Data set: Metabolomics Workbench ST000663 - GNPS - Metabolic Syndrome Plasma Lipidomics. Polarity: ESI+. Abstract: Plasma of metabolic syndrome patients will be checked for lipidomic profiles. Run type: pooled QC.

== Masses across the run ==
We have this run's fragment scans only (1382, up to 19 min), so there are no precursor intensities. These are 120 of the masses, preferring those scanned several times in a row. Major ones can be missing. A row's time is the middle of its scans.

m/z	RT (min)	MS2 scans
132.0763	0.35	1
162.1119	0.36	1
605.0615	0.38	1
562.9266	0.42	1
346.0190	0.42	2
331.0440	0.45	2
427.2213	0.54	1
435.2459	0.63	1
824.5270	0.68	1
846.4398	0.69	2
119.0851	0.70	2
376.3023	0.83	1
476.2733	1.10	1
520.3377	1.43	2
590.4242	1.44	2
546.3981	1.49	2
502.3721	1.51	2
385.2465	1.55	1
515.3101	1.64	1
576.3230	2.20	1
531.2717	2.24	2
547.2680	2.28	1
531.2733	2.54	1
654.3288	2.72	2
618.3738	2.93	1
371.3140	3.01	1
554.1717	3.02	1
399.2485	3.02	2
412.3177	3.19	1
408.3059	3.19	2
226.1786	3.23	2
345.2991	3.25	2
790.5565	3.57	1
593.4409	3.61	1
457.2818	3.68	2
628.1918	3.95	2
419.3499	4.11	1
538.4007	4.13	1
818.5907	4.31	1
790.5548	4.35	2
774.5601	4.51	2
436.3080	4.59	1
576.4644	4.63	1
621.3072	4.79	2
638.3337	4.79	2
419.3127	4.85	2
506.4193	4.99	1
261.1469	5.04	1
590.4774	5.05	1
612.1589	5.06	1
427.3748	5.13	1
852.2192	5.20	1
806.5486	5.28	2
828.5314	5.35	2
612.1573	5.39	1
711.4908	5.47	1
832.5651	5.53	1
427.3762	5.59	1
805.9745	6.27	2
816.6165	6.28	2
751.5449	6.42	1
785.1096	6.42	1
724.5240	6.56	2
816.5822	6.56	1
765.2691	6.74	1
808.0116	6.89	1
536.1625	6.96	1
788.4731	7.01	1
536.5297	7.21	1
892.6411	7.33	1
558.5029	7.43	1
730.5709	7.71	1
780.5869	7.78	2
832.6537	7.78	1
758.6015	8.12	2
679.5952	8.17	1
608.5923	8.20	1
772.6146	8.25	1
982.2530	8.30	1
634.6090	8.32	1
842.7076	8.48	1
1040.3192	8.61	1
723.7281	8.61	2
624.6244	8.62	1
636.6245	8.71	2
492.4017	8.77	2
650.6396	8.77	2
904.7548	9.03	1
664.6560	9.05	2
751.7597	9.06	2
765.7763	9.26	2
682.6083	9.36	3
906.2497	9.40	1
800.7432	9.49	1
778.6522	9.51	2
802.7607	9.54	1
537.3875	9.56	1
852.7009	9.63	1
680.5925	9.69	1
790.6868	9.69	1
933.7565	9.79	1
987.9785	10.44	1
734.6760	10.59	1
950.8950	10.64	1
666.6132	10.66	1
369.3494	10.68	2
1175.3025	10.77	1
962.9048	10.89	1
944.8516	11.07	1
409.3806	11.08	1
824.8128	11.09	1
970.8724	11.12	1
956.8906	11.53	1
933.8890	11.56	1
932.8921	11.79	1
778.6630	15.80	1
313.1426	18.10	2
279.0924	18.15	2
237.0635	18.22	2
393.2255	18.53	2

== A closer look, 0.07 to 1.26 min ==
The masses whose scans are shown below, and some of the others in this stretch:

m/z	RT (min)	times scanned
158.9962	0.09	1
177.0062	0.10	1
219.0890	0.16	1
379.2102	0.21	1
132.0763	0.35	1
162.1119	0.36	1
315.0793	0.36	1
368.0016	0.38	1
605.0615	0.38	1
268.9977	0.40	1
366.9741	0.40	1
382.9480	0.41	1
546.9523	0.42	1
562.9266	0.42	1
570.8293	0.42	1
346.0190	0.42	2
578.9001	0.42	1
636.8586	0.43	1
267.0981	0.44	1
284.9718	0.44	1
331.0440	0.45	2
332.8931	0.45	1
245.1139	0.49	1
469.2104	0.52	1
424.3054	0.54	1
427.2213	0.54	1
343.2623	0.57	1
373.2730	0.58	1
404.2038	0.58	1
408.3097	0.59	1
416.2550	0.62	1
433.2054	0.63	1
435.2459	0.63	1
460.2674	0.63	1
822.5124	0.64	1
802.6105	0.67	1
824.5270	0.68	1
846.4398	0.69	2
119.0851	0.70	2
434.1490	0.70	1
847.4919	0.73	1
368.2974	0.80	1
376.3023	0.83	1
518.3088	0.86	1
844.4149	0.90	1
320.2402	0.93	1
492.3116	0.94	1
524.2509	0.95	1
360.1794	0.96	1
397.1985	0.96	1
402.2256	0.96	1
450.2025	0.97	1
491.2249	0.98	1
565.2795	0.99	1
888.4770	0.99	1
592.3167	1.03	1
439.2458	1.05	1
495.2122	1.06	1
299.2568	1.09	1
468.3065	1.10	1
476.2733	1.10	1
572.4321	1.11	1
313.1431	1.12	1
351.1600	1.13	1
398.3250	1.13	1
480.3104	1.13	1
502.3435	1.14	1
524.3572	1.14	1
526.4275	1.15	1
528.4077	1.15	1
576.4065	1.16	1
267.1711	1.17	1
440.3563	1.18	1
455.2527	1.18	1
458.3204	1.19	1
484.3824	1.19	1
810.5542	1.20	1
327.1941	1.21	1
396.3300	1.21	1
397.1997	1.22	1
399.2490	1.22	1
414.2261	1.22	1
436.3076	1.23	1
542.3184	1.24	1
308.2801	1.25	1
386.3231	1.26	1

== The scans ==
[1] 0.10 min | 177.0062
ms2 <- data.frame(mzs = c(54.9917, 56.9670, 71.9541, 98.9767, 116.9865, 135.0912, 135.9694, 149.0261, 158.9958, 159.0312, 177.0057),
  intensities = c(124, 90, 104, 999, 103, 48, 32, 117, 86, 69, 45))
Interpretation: Likely metal adduct ion.

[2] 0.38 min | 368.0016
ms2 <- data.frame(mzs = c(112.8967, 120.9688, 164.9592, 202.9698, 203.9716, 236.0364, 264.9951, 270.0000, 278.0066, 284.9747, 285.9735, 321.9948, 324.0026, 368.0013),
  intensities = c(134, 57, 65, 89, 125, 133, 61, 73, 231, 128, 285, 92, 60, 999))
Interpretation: Likely inorganic or metal-containing ion.

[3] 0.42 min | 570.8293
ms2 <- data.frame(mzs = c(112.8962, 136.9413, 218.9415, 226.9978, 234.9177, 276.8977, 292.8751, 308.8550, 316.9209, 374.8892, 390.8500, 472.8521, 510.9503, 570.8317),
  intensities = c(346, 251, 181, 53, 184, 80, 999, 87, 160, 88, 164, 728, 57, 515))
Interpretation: Likely inorganic or metal-containing ion.

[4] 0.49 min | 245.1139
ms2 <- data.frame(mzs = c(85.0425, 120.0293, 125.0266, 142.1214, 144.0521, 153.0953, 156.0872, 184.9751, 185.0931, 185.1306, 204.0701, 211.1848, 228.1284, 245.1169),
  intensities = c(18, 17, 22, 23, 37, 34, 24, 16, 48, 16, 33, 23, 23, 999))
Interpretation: Ion formula probably C13H18NaO3+. This ion alone may not settle the call.

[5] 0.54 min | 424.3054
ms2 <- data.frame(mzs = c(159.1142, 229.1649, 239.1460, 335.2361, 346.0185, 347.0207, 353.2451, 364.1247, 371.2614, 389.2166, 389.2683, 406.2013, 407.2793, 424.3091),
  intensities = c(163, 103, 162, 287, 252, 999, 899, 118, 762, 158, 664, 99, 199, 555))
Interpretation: Ion formula probably C24H42NO5+.

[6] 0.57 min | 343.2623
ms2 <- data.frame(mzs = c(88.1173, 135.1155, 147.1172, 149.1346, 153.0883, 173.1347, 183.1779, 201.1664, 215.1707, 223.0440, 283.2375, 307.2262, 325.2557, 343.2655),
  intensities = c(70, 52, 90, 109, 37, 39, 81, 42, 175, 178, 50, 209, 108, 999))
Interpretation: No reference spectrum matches. No confident formula. Mass differences fit H2O to 325.2557. Fragments with one fitting formula: 147.1172 C11H15+.

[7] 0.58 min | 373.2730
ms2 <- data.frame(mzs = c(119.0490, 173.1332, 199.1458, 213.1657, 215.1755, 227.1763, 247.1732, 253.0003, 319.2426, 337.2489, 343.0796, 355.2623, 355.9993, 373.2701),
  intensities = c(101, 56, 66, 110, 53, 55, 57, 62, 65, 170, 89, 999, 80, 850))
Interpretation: Ion C24H37O3+, likely [M+H]+ of C24H36O3; structure open.
Peak assignments:
m/z 119.0490 C8H7O+
m/z 173.1332 C13H17+
m/z 319.2426 C24H31+
m/z 355.2623 C24H35O2+
m/z 373.2701 precursor

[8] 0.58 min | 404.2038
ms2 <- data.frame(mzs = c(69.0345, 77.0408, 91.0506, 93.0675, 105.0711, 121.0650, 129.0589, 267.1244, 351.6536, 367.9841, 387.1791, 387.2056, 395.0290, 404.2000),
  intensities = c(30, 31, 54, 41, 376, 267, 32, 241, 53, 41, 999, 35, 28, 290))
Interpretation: Ion C22H30NO6+, likely [M+NH4]+ of C22H26O6; structure open.
Peak assignments:
m/z 105.0711 C8H9+
m/z 121.0650 C8H9O+
m/z 267.1244 C14H19O5+
m/z 387.1791 C22H27O6+
Possible structures for C22H26O6 [M+NH4]+ (probability):
Cc1ccc(C2OC3COC(c4ccc(C)cc4)OC3C(C(O)CO)O2)cc1, p=47%
Cc1cccc(C2OC3COC(c4cccc(C)c4)OC3C(C(O)CO)O2)c1, p=6%
Cc1ccccc1C1OC2COC(c3ccccc3C)OC2C(C(O)CO)O1, p=5%
Cc1ccc(C2OCC(C3OC(c4ccc(C)cc4)OC3C(O)CO)O2)cc1, p=4%
none of these, p=38%

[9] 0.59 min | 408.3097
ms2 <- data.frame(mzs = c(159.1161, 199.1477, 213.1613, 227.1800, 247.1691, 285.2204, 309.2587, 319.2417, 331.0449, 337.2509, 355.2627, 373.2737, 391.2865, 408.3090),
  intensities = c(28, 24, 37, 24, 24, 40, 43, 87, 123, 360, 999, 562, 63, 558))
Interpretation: Ion C24H42NO4+, likely [M+NH4]+ of C24H38O4; structure open. Class: Steroids and steroid derivatives.
Peak assignments:
m/z 309.2587 C23H33+
m/z 319.2417 C24H31+
m/z 337.2509 C24H33O+
m/z 355.2627 C24H35O2+
m/z 373.2737 C24H37O3+
m/z 391.2865 C24H39O4+
m/z 408.3090 precursor
Possible structures for C24H38O4 [M+NH4]+ (probability):
12alpha-hydroxy-3-oxo-5beta-cholan-24-oate, CC(CCC(=O)O)C1CCC2C3CCC4CC(=O)CCC4(C)C3CC(O)C12C, p=28%
7alpha-hydroxy-3-oxo-5beta-cholan-24-oate, CC(CCC(=O)O)C1CCC2C3C(O)CC4CC(=O)CCC4(C)C3CCC12C, p=21%
CC(CCC(=O)O)C1CCC2C3CC(=O)C4CC(O)CCC4(C)C3CCC12C, p=3%
none of these, p=48%

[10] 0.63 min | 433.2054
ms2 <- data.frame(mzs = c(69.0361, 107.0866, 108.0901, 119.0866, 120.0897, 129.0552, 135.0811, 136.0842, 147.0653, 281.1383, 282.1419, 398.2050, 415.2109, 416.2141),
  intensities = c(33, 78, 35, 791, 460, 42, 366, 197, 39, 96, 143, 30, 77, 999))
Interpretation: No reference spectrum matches. No confident formula. Fragments with one fitting formula: 135.0811 C9H11O+, 119.0866 C9H11+, 107.0866 C8H11+.

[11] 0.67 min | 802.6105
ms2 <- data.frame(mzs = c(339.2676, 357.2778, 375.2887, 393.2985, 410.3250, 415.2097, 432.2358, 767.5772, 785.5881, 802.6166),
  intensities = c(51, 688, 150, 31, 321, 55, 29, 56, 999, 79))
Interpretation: Ion formula probably C48H84NO8+. This ion alone may not settle the call.
Peak assignments:
m/z 339.2676 C24H35O+
m/z 357.2778 C24H37O2+
m/z 375.2887 C24H39O3+
m/z 410.3250 C24H44NO4+
m/z 415.2097 C24H31O6+
m/z 767.5772 C48H79O7+
m/z 785.5881 C48H81O8+
m/z 802.6166 precursor

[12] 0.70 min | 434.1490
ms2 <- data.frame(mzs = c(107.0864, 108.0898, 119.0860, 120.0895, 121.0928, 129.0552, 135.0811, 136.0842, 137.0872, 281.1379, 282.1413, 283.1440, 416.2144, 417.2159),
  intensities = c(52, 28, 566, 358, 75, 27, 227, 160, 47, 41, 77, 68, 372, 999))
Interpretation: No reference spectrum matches. No confident formula. Fragments with one fitting formula: 135.0811 C9H11O+, 119.0860 C9H11+, 107.0864 C8H11+.

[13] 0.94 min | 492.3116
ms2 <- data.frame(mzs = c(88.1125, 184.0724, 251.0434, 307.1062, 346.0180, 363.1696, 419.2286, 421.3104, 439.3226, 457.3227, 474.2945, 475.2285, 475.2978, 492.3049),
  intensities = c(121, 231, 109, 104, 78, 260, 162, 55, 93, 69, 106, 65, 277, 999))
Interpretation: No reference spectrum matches. No confident formula. Fragments with one fitting formula: 88.1125 C5H14N+.

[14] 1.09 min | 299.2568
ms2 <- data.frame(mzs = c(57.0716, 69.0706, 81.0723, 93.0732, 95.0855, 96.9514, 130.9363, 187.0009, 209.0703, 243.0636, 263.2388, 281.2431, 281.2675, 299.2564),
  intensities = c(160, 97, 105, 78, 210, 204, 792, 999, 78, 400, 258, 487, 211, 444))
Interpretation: Ion C18H35O3+, likely [M+H]+ of C18H34O3; structure open. Some main peaks are unassigned, so the spectrum may be mixed.

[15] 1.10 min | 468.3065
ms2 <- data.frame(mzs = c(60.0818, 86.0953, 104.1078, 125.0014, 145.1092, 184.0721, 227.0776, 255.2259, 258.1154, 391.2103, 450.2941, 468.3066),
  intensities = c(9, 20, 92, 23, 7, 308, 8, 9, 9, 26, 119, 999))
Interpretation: [M+H]+ of LPC 14:0, C22H46NO7P (rule-based lipid annotation). The spectrum gives chain length, not branching or attachment site.
Peak assignments:
m/z 86.0953 C5H12N+
m/z 104.1078 C5H14NO+
m/z 184.0721 C5H15NO4P+
m/z 450.2941 C22H45NO6P+
m/z 468.3066 precursor

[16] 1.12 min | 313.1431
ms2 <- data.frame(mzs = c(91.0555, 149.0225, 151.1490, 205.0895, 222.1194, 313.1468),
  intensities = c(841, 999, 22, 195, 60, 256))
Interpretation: [M+H]+ of C19H20O4; probably Benzyl butyl phthalate, CCCCOC(=O)c1ccccc1C(=O)OCc1ccccc1 or a near isomer.
Peak assignments:
m/z 91.0555 C7H7+
m/z 149.0225 C8H5O3+
m/z 313.1468 precursor
Possible structures for C19H20O4 [M+H]+ (probability):
Benzyl butyl phthalate, CCCCOC(=O)c1ccccc1C(=O)OCc1ccccc1, p=45%
none of these, p=55%

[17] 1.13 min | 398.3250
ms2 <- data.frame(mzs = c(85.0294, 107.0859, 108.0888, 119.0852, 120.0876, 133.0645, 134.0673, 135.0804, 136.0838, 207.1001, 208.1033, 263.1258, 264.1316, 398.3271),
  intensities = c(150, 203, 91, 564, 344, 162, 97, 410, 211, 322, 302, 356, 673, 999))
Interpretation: Ion formula probably C23H44NO4+.

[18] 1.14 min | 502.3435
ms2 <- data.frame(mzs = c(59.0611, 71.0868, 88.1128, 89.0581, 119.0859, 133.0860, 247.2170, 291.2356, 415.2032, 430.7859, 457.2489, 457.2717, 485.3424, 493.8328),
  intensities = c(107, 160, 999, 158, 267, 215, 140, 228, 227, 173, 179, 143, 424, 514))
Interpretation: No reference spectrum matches. No confident formula. Fragments with one fitting formula: 119.0859 C9H11+, 88.1128 C5H14N+, 71.0868 C5H11+, 59.0611 C2H7N2+.

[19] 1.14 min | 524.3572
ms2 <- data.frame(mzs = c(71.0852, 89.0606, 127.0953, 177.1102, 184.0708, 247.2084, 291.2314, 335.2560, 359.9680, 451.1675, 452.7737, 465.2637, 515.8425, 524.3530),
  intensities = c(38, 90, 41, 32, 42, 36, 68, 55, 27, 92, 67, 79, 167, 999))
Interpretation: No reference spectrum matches. No confident formula. Fragments with one fitting formula: 89.0606 C4H9O2+, 71.0852 C5H11+.

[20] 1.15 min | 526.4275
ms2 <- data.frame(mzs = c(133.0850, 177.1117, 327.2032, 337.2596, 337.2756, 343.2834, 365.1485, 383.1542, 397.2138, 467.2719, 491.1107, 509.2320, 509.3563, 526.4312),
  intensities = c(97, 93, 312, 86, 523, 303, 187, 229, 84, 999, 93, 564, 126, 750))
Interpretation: Ion formula probably C27H60NO8+. The call may need more than this one scan.

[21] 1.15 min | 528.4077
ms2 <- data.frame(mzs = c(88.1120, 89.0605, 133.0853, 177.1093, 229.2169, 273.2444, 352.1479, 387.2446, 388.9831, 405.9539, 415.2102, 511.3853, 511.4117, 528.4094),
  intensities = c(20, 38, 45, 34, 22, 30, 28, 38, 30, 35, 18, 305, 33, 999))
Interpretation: Ion formula probably C26H58NO9+. A better scan would help confirm this.
Peak assignments:
m/z 89.0605 C4H9O2+
m/z 133.0853 C6H13O3+
m/z 229.2169 C14H29O2+
m/z 511.3853 C26H55O9+
m/z 528.4094 precursor
Possible structures for C26H54O9 [M+NH4]+ (probability):
CCCCCCCCCCOCCOCCOCCOCCOCCOCCOCCOCCO, p=24%
none of these, p=76%

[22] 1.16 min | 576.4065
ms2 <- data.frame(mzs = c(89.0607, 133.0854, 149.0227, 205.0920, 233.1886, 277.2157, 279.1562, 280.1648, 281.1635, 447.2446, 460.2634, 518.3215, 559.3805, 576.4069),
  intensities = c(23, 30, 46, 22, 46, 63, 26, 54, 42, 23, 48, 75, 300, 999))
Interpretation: Tentatively Anapoe-X-114, CC(C)(C)CC(C)(C)c1ccc(OCCOCCOCCOCCOCCOCCOCCOCCO)cc1 (C30H54O9, [M+NH4]+). A better scan would help confirm this.
Peak assignments:
m/z 89.0607 C4H9O2+
m/z 133.0854 C6H13O3+
m/z 149.0227 C8H5O3+
m/z 233.1886 C16H25O+
m/z 277.2157 C18H29O2+
m/z 559.3805 C30H55O9+
m/z 576.4069 precursor
Possible structures for C30H54O9 [M+NH4]+ (probability):
Anapoe-X-114, CC(C)(C)CC(C)(C)c1ccc(OCCOCCOCCOCCOCCOCCOCCOCCO)cc1, p=68%
CCCCCCCCc1ccc(OCCOCCOCCOCCOCCOCCOCCOCCO)cc1, p=3%
none of these, p=29%

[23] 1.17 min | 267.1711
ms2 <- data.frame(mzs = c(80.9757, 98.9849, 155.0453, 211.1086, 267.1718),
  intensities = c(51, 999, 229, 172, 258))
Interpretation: Best structure, with high confidence: Tributyl phosphate, CCCCOP(=O)(OCCCC)OCCCC (C12H27O4P, [M+H]+).
Peak assignments:
m/z 98.9849 H4O4P+
m/z 211.1086 C8H20O4P+
m/z 267.1718 precursor
Possible structures for C12H27O4P [M+H]+ (probability):
Tributyl phosphate, CCCCOP(=O)(OCCCC)OCCCC, p=92%
none of these, p=8%

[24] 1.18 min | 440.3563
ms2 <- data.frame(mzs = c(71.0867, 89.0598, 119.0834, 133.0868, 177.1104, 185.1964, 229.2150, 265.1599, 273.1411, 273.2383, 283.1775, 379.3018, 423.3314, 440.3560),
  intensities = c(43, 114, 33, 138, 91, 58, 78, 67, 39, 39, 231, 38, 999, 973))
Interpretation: Ion formula probably C22H50NO7+. The call may need more than this one scan.
Peak assignments:
m/z 71.0867 C5H11+
m/z 89.0598 C4H9O2+
m/z 133.0868 C6H13O3+
m/z 229.2150 C14H29O2+
m/z 423.3314 C22H47O7+
m/z 440.3560 precursor
Possible structures for C22H46O7 [M+NH4]+ (probability):
CCCCCCCCCCOCCOCCOCCOCCOCCOCCO, p=22%
none of these, p=78%

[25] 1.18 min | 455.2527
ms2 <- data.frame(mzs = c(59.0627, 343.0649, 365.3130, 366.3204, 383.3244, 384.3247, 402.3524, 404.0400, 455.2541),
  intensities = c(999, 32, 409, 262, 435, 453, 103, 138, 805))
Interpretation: The ion is C26H35N2O5+. This ion alone may not settle the call. Some main peaks are unassigned, so the spectrum may be mixed.

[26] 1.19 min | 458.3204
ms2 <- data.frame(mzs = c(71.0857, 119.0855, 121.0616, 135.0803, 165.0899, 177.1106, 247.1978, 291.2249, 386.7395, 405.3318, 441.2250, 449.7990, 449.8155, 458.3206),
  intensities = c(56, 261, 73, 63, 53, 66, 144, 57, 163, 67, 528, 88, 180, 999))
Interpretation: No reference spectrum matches. No confident formula. Fragments with one fitting formula: 119.0855 C9H11+, 71.0857 C5H11+.

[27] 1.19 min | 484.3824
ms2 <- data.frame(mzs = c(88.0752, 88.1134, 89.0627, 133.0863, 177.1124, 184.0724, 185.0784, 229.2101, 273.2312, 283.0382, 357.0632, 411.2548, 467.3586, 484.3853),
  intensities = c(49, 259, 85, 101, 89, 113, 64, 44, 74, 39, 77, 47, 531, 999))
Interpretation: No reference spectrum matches. No confident formula. Mass differences fit NH3 to 467.3586. Fragments with one fitting formula: 88.0752 C4H10NO+.

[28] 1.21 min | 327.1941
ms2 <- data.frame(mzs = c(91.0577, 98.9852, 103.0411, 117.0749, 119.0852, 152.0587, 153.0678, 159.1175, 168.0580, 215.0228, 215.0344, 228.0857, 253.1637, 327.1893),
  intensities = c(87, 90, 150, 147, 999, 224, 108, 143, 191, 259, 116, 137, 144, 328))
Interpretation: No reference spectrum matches. No confident formula. Fragments with one fitting formula: 159.1175 C12H15+, 119.0852 C9H11+.

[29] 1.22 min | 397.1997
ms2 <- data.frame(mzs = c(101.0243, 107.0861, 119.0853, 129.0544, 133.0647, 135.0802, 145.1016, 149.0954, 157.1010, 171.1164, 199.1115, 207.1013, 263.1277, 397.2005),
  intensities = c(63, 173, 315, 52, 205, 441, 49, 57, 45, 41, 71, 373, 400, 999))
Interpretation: Ion formula probably C24H29O5+.
Peak assignments:
m/z 101.0243 C4H5O3+
m/z 107.0861 C8H11+
m/z 119.0853 C9H11+
m/z 129.0544 C6H9O3+
m/z 133.0647 C9H9O+
m/z 135.0802 C9H11O+
m/z 145.1016 C11H13+
m/z 149.0954 C10H13O+
m/z 157.1010 C12H13+
m/z 171.1164 C13H15+
m/z 199.1115 C14H15O+
m/z 207.1013 C12H15O3+
m/z 263.1277 C15H19O4+
m/z 397.2005 precursor
Possible structures for C24H30O6 [M+H-H2O]+ (probability):
Dimethyldibenzylidene sorbitol, Cc1ccc(C2OC3COC(c4ccc(C)c(C)c4)OC3C(C(O)CO)O2)cc1C, p=10%
Cc1cc(C)cc(C2OC3COC(c4cc(C)cc(C)c4)OC3C(C(O)CO)O2)c1, p=3%
none of these, p=87%

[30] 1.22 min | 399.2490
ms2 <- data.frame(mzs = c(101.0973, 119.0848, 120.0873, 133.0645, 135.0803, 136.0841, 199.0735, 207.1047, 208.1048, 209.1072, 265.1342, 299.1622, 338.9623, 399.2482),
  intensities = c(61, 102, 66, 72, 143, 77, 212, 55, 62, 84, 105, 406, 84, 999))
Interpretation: Tentatively Tri(butoxyethyl)phosphate, CCCCOCCOP(=O)(OCCOCCCC)OCCOCCCC (C18H39O7P, [M+H]+). Class: Organic phosphoric acids and derivatives.
Peak assignments:
m/z 101.0973 C6H13O+
m/z 119.0848 C9H11+
m/z 133.0645 C9H9O+
m/z 135.0803 C9H11O+
m/z 199.0735 C6H16O5P+
m/z 299.1622 C12H28O6P+
m/z 399.2482 precursor
Possible structures for C18H39O7P [M+H]+ (probability):
Tri(butoxyethyl)phosphate, CCCCOCCOP(=O)(OCCOCCCC)OCCOCCCC, p=68%
tris[1-(2-methylpropoxy)ethyl] phosphate, CC(C)COC(C)OP(=O)(OC(C)OCC(C)C)OC(C)OCC(C)C, p=8%
none of these, p=24%

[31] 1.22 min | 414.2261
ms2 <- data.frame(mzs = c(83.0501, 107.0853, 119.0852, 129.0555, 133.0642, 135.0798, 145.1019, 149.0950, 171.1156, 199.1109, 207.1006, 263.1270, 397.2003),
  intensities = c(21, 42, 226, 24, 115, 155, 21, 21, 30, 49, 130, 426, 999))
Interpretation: Ion C24H32NO5+, likely [M+NH4]+ of C24H28O5; structure open.
Peak assignments:
m/z 107.0853 C8H11+
m/z 119.0852 C9H11+
m/z 133.0642 C9H9O+
m/z 135.0798 C9H11O+
m/z 199.1109 C14H15O+
m/z 207.1006 C12H15O3+
m/z 263.1270 C15H19O4+
m/z 397.2003 C24H29O5+

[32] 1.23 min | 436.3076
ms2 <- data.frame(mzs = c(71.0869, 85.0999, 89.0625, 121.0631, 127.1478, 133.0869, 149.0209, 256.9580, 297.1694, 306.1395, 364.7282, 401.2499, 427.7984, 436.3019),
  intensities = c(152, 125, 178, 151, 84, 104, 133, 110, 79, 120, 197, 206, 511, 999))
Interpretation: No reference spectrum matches. No confident formula. Fragments with one fitting formula: 127.1478 C9H19+, 85.0999 C6H13+.

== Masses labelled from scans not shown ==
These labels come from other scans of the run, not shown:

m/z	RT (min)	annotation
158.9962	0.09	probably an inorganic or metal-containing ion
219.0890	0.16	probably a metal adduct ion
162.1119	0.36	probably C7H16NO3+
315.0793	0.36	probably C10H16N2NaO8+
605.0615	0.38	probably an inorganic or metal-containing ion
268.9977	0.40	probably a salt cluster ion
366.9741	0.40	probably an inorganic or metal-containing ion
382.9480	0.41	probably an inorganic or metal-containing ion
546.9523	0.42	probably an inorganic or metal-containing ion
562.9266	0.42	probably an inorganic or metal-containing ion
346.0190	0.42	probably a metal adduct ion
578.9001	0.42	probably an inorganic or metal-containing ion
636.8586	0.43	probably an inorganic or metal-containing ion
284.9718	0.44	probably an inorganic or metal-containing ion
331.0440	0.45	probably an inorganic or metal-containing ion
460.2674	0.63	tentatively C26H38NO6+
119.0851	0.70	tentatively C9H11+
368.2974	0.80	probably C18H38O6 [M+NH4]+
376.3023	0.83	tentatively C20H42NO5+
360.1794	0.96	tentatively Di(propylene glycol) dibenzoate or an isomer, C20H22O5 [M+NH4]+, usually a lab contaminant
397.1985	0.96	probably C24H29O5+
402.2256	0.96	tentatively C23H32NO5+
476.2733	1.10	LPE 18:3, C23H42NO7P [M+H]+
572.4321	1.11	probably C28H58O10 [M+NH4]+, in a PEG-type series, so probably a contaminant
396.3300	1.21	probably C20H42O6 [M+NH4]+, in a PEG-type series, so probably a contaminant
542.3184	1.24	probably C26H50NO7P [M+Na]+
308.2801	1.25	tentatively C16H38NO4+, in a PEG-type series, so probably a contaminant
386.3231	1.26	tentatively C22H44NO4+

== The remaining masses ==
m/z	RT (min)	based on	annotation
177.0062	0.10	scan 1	probably a metal adduct ion
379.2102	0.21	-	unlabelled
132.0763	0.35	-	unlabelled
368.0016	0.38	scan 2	probably an inorganic or metal-containing ion
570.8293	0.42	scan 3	probably an inorganic or metal-containing ion
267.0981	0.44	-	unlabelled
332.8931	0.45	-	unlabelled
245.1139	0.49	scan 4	tentatively C13H18NaO3+
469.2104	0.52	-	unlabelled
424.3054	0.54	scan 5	tentatively C24H42NO5+
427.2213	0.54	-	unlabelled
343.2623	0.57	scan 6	unlabelled
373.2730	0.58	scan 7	probably C24H36O3 [M+H]+
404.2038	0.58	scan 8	probably C22H26O6 [M+NH4]+
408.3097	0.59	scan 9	probably C24H38O4 [M+NH4]+
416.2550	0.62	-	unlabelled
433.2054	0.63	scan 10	unlabelled
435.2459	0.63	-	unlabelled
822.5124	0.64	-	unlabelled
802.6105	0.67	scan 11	tentatively C48H84NO8+
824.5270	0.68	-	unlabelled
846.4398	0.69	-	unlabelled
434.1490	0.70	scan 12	unlabelled
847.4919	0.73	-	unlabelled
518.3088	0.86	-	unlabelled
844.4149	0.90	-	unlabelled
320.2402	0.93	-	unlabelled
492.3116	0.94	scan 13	unlabelled
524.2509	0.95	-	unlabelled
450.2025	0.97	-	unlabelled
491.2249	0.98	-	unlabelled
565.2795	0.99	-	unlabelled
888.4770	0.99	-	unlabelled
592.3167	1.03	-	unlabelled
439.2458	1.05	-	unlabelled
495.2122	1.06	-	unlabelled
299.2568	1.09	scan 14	probably C18H34O3 [M+H]+ (the spectrum may be mixed)
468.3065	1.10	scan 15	LPC 14:0, C22H46NO7P [M+H]+
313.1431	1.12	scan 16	likely Benzyl butyl phthalate or an isomer, C19H20O4 [M+H]+, usually a lab contaminant
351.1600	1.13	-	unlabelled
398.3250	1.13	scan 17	tentatively C23H44NO4+
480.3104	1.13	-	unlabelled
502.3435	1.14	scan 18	unlabelled
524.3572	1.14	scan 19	unlabelled
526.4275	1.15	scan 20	tentatively C27H60NO8+
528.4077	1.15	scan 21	tentatively C26H58NO9+, in a PEG-type series, so probably a contaminant
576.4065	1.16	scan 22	tentatively Anapoe-X-114, C30H54O9 [M+NH4]+, usually a lab contaminant
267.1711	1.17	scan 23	Tributyl phosphate, C12H27O4P [M+H]+, usually a lab contaminant
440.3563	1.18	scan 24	tentatively C22H50NO7+, in a PEG-type series, so probably a contaminant
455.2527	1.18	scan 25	probably C26H35N2O5+ (the spectrum may be mixed)
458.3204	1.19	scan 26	unlabelled
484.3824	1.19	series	probably a PEG-type polymer or detergent, in a series with steps of C2H4O
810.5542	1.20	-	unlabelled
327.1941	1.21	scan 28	unlabelled
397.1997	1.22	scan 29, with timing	probably [M+H]+ of the molecule that gives 414.2261 (C24H28O5)
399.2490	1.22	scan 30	tentatively Tri(butoxyethyl)phosphate, C18H39O7P [M+H]+, usually a lab contaminant
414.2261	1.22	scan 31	probably C24H28O5 [M+NH4]+
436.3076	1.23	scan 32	unlabelled

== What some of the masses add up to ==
- At 1.22 min, 2 masses probably come from one molecule, C24H28O5: 414.2261 [M+NH4]+ and 397.1997 [M+H]+.